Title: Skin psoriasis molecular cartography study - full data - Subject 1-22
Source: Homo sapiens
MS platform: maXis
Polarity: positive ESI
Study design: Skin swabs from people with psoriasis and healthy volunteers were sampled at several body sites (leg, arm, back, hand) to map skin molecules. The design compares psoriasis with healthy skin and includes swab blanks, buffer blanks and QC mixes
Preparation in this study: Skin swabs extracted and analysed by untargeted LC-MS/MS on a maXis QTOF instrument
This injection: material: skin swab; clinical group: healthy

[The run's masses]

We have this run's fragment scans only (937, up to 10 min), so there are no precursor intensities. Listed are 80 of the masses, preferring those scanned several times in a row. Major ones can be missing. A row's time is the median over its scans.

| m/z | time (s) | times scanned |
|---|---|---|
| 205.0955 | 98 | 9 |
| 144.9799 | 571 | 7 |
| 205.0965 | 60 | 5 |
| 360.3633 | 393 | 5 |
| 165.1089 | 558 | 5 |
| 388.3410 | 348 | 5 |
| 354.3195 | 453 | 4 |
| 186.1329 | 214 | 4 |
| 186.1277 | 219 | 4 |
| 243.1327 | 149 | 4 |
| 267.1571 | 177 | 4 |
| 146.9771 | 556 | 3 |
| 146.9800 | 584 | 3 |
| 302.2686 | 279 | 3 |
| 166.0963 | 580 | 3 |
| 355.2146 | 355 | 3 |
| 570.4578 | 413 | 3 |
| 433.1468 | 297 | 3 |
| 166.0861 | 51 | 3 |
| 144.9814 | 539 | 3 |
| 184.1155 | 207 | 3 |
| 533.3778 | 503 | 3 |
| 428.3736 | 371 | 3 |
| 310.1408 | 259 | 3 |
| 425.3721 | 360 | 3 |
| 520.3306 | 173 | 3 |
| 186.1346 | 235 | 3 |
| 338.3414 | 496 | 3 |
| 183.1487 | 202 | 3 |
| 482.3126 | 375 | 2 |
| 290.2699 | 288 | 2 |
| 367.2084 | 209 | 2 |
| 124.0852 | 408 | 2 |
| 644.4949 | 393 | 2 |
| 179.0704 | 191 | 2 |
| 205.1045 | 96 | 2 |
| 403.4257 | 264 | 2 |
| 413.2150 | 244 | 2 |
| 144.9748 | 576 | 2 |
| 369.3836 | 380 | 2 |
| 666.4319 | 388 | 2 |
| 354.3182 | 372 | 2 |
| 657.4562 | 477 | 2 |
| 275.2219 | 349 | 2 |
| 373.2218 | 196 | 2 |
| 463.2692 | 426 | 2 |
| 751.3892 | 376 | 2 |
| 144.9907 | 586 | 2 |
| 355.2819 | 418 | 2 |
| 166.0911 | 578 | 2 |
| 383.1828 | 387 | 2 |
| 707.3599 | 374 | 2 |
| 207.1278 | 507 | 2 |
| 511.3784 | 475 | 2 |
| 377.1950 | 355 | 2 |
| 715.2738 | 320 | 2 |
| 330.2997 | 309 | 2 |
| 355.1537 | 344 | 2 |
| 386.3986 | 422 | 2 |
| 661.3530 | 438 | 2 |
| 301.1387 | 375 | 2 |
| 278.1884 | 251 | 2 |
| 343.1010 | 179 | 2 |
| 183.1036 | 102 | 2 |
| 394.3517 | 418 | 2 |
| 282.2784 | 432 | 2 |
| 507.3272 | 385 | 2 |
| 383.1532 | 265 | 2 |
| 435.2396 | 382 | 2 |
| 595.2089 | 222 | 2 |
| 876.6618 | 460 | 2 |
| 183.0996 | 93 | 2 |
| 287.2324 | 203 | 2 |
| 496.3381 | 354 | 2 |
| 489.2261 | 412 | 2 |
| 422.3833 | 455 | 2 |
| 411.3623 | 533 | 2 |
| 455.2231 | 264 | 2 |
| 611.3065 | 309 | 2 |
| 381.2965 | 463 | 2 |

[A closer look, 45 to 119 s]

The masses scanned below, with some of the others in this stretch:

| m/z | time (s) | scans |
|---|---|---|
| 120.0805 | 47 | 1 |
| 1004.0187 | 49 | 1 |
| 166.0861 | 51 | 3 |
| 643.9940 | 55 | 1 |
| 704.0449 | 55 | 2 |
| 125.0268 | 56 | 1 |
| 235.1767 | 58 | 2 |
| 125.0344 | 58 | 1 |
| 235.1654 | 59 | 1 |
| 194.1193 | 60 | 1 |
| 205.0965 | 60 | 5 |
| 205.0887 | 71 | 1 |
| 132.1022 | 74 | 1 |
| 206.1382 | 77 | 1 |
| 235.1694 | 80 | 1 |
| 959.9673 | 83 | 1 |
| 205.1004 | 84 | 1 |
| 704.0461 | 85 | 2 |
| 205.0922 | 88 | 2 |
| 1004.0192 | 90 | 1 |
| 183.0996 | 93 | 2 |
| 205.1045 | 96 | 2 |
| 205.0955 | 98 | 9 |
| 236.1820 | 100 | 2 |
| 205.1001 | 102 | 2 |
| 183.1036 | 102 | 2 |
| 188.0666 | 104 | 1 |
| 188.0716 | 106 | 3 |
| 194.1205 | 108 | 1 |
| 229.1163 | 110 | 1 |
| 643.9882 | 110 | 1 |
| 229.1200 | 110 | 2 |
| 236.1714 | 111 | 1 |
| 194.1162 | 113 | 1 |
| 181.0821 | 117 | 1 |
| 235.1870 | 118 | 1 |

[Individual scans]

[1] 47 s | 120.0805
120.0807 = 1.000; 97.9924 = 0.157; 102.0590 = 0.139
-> The ion is C8H10N+. This scan alone may not settle the call.

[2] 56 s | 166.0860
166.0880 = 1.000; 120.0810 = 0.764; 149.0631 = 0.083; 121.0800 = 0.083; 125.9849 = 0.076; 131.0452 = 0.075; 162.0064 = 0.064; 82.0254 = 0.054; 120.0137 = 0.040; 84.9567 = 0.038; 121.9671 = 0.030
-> Losses from the precursor: CH2O2 to 120.0810. Small ions: 120.0810 C8H10N+. Commonly read as 120.0810 (phenylalanine immonium), though other structures fit. Candidate ion formulas, none certain: C9H12NO2+ 0.49. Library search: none.

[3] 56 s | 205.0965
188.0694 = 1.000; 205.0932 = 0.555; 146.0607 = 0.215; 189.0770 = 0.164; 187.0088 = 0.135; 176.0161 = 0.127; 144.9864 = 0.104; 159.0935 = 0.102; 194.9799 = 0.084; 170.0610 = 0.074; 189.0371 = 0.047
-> Losses from the precursor: NH3 to 188.0694. Candidate ion formulas, none certain: C11H13N2O2+ 0.96. Top candidate: [M+H]+ of C11H12N2O2. Under C11H13N2O2+: peaks explained: 188.0694 C11H10NO2+, 170.0610 C11H8NO+, 146.0607 C9H8NO+. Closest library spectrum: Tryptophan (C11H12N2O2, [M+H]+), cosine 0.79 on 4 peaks; too weak to name it.

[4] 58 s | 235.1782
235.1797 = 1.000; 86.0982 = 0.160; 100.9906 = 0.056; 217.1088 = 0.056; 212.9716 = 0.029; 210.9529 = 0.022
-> Ion formula probably C14H23N2O+. This scan alone may not settle the call.

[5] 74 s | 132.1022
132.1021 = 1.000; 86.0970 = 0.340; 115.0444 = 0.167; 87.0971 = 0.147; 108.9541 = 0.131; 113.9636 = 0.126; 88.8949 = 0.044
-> Ion C6H14NO2+, likely [M+H]+ of C6H13NO2; structure open.

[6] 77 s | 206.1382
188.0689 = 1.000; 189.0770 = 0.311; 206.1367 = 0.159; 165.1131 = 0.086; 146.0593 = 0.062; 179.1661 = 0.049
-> The ion is C9H20NO4+. This scan alone may not settle the call. Much of the strong signal is not assigned to this ion.

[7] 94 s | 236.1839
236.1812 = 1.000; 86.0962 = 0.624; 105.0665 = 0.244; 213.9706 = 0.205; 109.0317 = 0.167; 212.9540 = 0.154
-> Ion formula probably C14H23N2O+. What was isolated is the M+1 isotope of that ion.

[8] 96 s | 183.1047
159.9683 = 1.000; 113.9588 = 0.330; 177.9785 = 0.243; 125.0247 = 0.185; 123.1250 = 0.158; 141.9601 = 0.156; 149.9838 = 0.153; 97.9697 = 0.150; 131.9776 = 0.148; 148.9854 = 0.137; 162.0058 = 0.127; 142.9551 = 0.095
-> Reads as inorganic or metal-containing ion.

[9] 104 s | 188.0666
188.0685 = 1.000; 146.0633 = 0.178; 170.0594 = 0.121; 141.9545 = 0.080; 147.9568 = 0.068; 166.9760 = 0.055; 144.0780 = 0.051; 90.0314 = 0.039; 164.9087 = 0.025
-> Ion formula probably C9H11NNaO2+. This scan alone may not settle the call.

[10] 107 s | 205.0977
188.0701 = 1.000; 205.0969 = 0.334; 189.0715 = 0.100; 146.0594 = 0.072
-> [M+H]+ of C11H12N2O2, probably Tryptophan, NC(Cc1c[nH]c2ccccc12)C(=O)O. Likely class: Indoles and derivatives.
Candidates for C11H12N2O2 [M+H]+, with the chance of each:
  Tryptophan, NC(Cc1c[nH]c2ccccc12)C(=O)O (0.78)
  other (0.22)
Fragment ions:
  m/z 146.0594 C9H8NO+ (C2H5NO lost)
  m/z 188.0701 C11H10NO2+ (NH3 lost)
  m/z 205.0969 precursor

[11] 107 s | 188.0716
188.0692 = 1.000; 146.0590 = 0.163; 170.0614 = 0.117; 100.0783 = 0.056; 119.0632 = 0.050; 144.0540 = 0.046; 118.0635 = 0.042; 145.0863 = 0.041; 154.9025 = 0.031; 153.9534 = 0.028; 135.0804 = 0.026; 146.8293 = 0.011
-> The ion is C11H10NO2+.

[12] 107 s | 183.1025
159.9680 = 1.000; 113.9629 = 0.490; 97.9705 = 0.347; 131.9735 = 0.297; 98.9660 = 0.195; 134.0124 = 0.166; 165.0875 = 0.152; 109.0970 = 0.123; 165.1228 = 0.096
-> Reads as inorganic or metal-containing ion.

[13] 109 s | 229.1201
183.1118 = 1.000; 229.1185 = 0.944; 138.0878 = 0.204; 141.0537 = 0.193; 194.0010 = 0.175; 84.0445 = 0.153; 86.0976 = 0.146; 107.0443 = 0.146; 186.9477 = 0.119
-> Small ions: 86.0976 C5H12N+, 84.0445 C4H6NO+. Commonly read as 84.0445 (glutamate or glutamine fragment), though other structures fit. No confident formula. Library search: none.

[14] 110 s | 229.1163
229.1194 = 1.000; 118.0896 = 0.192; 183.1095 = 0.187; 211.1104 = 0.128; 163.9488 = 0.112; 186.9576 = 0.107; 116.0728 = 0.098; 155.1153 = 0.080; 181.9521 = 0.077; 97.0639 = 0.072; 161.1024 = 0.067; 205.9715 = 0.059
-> The ion is C10H17N2O4+. This scan alone may not settle the call.

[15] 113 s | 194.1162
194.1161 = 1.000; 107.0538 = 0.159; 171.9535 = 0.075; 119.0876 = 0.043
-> Ion formula probably C11H16NO2+. This scan alone may not settle the call.

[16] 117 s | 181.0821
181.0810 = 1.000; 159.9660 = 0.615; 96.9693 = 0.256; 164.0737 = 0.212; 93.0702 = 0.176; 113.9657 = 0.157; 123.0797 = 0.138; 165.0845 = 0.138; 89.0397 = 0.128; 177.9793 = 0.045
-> Small ions: 89.0397 C7H5+. No confident formula. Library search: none.

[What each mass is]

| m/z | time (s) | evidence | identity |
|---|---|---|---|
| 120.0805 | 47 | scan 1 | probably C8H10N+ |
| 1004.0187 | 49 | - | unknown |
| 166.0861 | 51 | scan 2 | unknown |
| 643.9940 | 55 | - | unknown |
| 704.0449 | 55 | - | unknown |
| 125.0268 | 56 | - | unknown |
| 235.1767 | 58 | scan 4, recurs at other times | tentatively C14H23N2O+ (perhaps background, or a peak's tail) |
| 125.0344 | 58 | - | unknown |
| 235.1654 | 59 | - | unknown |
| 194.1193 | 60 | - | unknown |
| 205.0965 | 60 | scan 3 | unknown |
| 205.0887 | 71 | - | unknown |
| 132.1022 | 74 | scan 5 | probably C6H13NO2 [M+H]+ |
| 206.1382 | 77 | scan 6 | probably C9H20NO4+ (the spectrum may be mixed) |
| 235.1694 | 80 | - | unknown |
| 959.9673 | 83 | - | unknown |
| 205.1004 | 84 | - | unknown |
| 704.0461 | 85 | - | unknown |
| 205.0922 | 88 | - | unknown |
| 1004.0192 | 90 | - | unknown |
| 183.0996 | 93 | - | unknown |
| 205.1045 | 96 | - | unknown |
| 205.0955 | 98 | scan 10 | likely Tryptophan, C11H12N2O2 [M+H]+ |
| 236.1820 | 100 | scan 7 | perhaps an isotope peak of C14H23N2O+ |
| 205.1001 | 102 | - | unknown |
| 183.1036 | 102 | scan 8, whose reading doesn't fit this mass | unknown |
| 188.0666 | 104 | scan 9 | tentatively C9H11NNaO2+ |
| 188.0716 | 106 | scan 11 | probably C11H10NO2+ |
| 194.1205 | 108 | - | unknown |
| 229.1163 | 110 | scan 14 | probably C10H17N2O4+ |
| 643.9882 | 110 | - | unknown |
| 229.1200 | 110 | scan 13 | unknown |
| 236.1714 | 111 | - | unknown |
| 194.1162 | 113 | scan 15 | tentatively C11H16NO2+ |
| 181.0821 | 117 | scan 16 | unknown |
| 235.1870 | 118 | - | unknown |